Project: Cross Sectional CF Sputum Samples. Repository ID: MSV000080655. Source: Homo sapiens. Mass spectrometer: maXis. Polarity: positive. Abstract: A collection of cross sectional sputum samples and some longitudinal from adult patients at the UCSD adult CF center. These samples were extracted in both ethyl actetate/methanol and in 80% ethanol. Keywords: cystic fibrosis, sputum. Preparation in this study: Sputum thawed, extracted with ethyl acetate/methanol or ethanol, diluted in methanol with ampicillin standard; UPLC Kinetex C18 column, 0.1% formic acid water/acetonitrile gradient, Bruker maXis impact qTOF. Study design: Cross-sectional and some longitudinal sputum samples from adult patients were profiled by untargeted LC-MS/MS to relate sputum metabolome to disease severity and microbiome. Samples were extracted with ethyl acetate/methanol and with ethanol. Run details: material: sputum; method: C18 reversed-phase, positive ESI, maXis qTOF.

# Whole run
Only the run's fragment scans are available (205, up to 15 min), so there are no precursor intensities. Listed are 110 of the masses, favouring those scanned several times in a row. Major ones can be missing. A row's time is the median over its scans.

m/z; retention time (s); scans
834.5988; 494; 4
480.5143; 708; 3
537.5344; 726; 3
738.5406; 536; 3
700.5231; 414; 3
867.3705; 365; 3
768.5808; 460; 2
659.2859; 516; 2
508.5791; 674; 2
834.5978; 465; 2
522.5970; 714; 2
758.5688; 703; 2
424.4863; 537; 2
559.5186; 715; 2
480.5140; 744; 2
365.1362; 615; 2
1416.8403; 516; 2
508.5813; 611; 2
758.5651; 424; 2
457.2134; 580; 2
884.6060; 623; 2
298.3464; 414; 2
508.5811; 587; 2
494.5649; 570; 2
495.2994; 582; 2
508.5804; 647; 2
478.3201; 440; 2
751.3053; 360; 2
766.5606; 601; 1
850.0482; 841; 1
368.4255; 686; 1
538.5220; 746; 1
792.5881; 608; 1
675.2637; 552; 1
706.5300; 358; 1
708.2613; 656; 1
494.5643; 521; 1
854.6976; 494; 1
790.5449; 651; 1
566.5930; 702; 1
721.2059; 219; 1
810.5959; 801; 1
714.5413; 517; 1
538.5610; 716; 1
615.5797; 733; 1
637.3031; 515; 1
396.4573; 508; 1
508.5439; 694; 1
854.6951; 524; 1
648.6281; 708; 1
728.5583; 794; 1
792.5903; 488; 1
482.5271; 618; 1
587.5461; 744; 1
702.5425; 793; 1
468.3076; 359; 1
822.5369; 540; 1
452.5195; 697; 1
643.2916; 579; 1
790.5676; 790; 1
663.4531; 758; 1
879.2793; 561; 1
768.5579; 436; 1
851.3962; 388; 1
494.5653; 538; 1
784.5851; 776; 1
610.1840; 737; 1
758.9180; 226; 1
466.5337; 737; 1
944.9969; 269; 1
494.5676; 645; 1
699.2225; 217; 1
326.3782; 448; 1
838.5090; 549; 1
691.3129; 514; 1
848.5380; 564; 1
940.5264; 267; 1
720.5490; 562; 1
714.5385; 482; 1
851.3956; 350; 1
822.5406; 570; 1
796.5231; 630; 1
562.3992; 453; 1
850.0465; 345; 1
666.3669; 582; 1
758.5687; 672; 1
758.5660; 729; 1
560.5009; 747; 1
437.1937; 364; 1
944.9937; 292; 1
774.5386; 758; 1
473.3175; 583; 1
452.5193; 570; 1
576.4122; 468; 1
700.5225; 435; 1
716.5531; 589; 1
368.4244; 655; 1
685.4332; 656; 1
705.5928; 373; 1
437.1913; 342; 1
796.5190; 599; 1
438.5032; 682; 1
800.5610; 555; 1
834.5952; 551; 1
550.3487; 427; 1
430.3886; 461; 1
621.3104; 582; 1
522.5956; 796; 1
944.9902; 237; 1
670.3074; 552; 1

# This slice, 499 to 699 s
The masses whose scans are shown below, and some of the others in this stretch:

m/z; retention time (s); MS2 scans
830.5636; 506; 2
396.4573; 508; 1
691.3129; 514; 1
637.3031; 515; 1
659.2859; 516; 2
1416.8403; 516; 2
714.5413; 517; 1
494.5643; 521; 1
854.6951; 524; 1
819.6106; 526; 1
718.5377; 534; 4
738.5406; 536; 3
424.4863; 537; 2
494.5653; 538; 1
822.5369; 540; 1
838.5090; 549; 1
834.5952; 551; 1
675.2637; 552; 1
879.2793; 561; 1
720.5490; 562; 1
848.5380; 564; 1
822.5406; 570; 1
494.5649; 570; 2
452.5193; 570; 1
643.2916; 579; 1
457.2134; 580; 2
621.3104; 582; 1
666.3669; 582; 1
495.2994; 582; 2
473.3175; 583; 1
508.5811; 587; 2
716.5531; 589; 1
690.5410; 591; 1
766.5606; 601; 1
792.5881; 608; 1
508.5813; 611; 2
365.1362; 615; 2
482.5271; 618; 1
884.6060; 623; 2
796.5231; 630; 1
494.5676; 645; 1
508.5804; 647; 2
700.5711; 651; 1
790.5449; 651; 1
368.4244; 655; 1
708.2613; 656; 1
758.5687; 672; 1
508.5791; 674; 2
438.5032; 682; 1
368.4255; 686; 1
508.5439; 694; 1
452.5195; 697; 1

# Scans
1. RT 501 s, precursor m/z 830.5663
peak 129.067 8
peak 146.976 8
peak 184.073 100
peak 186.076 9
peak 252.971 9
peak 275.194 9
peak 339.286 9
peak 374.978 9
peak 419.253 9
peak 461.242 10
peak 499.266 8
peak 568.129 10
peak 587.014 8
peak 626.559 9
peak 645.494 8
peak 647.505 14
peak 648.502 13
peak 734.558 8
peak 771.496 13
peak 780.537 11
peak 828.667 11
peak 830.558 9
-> Ion formula probably C48H81NO8P+. Estimated probability 0.75. Likely class: Glycerophospholipids.
Annotated peaks:
  419.253 C21H40O6P+
  461.242 C26H38O5P+
  771.496 C45H72O8P+

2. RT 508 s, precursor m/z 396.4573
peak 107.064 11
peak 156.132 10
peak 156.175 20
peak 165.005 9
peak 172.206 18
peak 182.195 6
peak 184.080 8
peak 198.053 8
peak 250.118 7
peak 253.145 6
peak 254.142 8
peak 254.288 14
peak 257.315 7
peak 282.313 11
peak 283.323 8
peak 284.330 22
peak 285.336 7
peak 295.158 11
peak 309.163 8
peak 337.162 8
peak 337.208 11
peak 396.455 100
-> Ion C27H58N+, likely [M]+ of C27H58N; structure open.

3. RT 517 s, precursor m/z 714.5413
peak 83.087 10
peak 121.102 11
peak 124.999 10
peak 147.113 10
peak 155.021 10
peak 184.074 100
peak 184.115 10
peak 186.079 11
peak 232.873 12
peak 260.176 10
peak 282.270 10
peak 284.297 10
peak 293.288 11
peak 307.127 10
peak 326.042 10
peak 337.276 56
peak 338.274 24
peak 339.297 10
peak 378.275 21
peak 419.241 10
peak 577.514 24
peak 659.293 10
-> Lipid: PC O-32:3 (C40H76NO7P, [M+H]+).
Annotated peaks:
  121.102 C9H13+
  124.999 C2H6O4P+
  155.021 C6H5NO4+•
  378.275 C19H41NO4P+

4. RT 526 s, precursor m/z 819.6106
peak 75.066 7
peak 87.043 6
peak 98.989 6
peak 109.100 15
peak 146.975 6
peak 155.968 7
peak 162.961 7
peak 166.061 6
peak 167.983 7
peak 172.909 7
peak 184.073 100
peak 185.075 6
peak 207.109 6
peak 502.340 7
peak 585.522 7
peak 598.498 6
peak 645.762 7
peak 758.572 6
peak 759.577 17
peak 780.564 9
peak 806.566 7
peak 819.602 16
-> Tentatively the lipid PC O-40:7 (C48H84NO7P, [M+H]+). What was isolated is the M+1 isotope of that ion. Estimated probability 0.50.

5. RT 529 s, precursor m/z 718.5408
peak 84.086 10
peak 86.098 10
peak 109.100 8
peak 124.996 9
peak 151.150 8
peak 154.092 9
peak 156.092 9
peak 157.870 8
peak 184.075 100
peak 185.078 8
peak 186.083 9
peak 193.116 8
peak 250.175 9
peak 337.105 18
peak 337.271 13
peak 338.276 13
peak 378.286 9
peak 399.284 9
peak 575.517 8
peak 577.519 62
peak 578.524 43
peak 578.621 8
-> Ion formula probably C39H77NO8P+. Estimated probability 0.81. Likely class: Glycerophospholipids.
Annotated peaks:
  337.271 C21H37O3+
  575.517 C34H72O4P+
  577.519 C37H69O4+
  578.524 C33H73NO4P+

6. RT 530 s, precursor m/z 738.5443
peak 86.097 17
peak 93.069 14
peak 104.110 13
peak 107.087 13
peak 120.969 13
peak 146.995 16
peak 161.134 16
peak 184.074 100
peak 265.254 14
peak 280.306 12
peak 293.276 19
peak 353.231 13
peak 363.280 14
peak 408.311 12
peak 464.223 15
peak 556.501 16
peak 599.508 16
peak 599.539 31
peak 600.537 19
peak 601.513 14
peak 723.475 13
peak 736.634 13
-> ether phosphatidylcholine; PC O-34:5; C42H76NO7P; [M+H]+. Sum composition; the individual chains are not resolved.
Annotated peaks:
  86.097 C5H12N+
  93.069 C7H9+
  120.969 C2H2O4P+
  265.254 C18H33O+
  408.311 C24H42NO4+
  599.539 C40H71O3+
  600.537 C39H70NO3+

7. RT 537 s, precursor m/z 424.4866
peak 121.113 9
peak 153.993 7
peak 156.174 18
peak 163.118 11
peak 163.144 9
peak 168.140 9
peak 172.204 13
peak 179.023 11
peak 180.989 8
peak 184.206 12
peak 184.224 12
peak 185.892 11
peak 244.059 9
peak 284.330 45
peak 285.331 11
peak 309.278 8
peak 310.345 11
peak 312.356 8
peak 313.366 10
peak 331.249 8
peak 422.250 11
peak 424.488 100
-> The ion is C29H62N+.

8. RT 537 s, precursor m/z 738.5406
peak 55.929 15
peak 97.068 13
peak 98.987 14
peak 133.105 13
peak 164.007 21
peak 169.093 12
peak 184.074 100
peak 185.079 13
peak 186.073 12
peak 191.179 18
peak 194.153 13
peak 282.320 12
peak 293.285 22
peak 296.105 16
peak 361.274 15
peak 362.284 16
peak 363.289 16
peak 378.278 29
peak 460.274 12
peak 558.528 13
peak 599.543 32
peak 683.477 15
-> Tentatively the lipid PC O-34:5 (C42H76NO7P, [M+H]+). Estimated probability 0.58.
Annotated peaks:
  191.179 C14H23+
  194.153 C12H20NO+
  293.285 C20H37O+
  361.274 C23H37O3+
  363.289 C23H39O3+
  599.543 C40H71O3+

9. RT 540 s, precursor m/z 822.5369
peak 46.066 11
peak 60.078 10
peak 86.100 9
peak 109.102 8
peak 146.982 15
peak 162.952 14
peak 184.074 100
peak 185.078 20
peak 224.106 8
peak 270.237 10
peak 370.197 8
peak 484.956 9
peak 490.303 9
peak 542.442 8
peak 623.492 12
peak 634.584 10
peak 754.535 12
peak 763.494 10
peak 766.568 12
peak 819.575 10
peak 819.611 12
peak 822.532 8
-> Fragments with one fitting formula: 109.102 C8H13+, 46.066 C2H8N+. Formula: undetermined. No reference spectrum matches.

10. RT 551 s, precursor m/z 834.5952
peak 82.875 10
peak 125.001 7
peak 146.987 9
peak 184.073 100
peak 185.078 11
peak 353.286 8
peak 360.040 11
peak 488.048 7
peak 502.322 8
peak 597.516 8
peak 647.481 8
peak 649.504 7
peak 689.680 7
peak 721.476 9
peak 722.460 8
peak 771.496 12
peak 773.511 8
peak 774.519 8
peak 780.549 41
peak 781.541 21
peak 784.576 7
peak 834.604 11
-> [M+H]+ of PC 40:6, C48H84NO8P (rule-based lipid annotation). Sum composition; the individual chains are not resolved.
Annotated peaks:
  353.286 C25H37O+
  647.481 C39H68O5P+
  721.476 C41H70O8P+
  780.549 C44H79NO8P+
  834.604 precursor

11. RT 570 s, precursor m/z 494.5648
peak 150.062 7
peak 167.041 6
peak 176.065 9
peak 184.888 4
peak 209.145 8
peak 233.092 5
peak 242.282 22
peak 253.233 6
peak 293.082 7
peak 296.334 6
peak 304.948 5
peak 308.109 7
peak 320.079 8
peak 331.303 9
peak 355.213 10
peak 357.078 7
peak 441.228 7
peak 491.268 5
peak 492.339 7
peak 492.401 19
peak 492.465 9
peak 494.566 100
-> Ion formula probably C34H72N+.

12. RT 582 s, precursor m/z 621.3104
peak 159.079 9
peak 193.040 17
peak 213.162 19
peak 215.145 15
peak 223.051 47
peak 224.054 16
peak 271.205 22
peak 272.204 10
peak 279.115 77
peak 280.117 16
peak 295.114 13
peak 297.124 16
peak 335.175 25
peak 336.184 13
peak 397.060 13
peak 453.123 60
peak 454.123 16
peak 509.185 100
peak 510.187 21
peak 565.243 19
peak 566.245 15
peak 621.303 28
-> Ion C33H51O7P2+, likely [M+H]+ of C33H50O7P2; structure open. Estimated probability 0.95.
Annotated peaks:
  213.162 C16H21+
  271.205 C19H27O+
  279.115 C15H20O3P+
  297.124 C15H22O4P+
  336.184 C19H29O3P+•
  397.060 C17H19O7P2+
  453.123 C21H27O7P2+
  509.185 C25H35O7P2+
Ranked candidates for C33H50O7P2 [M+H]+:
  CC(C)(C)c1ccc(OP2OCC3(CO2)COP(=O)(Oc2ccc(C(C)(C)C)cc2C(C)(C)C)OC3)c(C(C)(C)C)c1: 0.45
  not listed: 0.55

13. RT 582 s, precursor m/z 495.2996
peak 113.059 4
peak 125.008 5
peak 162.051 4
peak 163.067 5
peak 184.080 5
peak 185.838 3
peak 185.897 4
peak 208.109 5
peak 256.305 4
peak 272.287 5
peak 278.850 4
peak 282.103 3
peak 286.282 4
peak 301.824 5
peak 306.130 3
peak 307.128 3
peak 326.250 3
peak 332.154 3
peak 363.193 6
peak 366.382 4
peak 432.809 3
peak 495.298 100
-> The ion is C29H45NaO3P+. This ion alone may not settle the call.

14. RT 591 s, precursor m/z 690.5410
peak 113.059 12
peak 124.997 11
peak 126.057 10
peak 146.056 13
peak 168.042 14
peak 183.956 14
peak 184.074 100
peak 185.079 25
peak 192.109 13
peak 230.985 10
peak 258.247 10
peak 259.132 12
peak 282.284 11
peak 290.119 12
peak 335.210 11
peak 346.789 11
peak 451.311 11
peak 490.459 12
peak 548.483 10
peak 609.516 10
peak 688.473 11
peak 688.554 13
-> [M+H]+ of PC O-30:1, C38H76NO7P (rule-based lipid annotation).
Annotated peaks:
  113.059 C6H9O2+
  168.042 C4H11NO4P+
  259.132 C16H19O3+
  335.210 C19H29NO4+•
  490.459 C32H60NO2+
  548.483 C31H67NO4P+

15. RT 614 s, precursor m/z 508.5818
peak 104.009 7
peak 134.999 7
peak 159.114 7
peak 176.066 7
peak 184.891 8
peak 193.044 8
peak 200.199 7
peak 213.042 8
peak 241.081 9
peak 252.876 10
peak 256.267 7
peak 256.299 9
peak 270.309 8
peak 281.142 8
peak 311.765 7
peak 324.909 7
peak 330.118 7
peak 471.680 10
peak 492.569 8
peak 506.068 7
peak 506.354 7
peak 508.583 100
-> Ion formula probably C35H74N+.

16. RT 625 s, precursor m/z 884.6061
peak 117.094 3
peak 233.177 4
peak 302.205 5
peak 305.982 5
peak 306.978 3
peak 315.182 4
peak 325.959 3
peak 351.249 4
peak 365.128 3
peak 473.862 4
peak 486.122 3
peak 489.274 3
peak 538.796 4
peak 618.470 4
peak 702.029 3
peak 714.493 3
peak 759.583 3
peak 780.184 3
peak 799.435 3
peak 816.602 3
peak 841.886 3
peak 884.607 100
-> The ion is C46H87NNaO13+. This ion alone may not settle the call.

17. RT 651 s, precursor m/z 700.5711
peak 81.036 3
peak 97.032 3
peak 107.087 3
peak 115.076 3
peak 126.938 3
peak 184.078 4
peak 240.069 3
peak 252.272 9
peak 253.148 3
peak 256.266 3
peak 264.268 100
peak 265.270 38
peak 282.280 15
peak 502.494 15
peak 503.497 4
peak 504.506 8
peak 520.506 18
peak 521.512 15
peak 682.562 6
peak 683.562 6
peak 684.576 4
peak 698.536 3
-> hexosylceramide; HexCer 18:1;O2/16:0; C40H77NO8; [M+H]+. Double-bond positions are not determined.
Annotated peaks:
  264.268 C18H34N+
  282.280 C18H36NO+
  520.506 C34H66NO2+
  682.562 C40H76NO7+

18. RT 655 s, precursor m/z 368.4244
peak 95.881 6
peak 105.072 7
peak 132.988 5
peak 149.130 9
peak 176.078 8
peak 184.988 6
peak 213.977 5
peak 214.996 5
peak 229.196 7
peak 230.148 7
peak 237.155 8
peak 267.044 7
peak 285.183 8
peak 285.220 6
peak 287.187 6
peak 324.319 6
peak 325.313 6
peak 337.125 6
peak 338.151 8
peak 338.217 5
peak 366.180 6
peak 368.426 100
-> Ion formula probably C25H54N+.

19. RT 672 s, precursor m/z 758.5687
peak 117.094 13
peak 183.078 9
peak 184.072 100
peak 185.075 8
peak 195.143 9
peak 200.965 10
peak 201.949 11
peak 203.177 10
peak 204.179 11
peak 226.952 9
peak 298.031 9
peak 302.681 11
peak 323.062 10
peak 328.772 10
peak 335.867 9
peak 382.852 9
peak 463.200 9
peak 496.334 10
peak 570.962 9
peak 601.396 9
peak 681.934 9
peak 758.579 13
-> phosphatidylcholine; PC 34:2; C42H80NO8P; [M+H]+.
Annotated peaks:
  183.078 C6H16O4P+
  496.334 C28H49O5P+•

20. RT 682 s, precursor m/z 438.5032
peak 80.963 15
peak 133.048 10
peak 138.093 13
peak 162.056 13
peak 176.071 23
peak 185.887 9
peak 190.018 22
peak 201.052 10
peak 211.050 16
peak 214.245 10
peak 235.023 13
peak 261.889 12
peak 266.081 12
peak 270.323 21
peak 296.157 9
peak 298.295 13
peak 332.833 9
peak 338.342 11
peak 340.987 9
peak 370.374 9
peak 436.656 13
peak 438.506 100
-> Ion formula probably C30H64N+. A better scan would help confirm this. Much of the strong signal is not assigned to this ion.

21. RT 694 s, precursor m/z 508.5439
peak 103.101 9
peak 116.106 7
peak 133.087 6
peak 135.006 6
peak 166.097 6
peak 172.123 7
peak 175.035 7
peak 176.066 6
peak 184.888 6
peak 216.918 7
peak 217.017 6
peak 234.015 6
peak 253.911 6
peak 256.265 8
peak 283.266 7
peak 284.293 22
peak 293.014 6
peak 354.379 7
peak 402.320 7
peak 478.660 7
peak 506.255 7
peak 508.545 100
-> Ion formula probably C34H70NO+.

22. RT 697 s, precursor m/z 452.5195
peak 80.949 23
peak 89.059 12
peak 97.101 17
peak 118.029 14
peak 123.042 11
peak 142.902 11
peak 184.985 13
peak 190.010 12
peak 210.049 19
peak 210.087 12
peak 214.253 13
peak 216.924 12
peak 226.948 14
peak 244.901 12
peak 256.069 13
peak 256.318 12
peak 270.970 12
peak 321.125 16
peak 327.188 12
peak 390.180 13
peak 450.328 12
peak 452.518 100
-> Ion formula probably C31H66N+. A better scan would help confirm this. Much of the strong signal is not assigned to this ion.

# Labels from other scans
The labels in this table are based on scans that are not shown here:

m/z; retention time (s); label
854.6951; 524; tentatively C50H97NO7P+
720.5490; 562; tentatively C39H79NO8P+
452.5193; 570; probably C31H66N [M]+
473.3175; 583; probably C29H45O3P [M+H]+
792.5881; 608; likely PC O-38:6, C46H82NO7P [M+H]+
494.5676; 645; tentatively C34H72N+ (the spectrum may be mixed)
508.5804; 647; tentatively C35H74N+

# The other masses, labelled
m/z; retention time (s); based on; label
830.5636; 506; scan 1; tentatively C48H81NO8P+
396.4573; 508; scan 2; probably C27H58N [M]+
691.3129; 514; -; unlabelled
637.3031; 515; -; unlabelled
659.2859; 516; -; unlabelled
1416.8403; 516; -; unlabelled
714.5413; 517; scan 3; PC O-32:3, C40H76NO7P [M+H]+
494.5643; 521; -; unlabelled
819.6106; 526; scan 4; perhaps an isotope peak of C48H85NO7P+
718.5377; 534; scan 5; tentatively C39H77NO8P+
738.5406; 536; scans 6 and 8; PC O-34:5, C42H76NO7P [M+H]+
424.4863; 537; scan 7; probably C29H62N+
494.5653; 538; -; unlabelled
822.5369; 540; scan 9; unlabelled
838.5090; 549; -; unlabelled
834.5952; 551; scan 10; PC 40:6, C48H84NO8P [M+H]+
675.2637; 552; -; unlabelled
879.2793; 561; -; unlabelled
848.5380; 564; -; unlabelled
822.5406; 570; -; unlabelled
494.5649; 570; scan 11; tentatively C34H72N+
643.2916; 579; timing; probably [M+Na]+ of the molecule that gives 621.3104 (C33H50O7P2)
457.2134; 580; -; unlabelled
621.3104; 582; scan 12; probably C33H50O7P2 [M+H]+
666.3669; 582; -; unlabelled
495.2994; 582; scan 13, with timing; probably [M+Na]+ of the molecule that gives 473.3175 (C29H45O3P)
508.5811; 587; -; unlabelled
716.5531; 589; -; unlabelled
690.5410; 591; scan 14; PC O-30:1, C38H76NO7P [M+H]+
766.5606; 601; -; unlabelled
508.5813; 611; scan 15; tentatively C35H74N+
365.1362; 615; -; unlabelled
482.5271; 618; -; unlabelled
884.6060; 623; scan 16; probably C46H87NNaO13+
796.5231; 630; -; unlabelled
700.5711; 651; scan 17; HexCer 18:1;O2/16:0, C40H77NO8 [M+H]+
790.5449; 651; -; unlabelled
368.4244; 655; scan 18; tentatively C25H54N+
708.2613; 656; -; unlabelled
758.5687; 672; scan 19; PC 34:2, C42H80NO8P [M+H]+
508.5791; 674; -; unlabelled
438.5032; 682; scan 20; tentatively C30H64N+ (the spectrum may be mixed)
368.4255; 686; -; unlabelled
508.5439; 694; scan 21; tentatively C34H70NO+
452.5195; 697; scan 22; tentatively C31H66N+ (the spectrum may be mixed)

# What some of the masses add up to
- At 582 s, 2 masses probably come from one molecule, C33H50O7P2: 621.3104 [M+H]+ and 643.2916 [M+Na]+.
- At 583 s, 2 masses probably come from one molecule, C29H45O3P: 473.3175 [M+H]+ and 495.2994 [M+Na]+.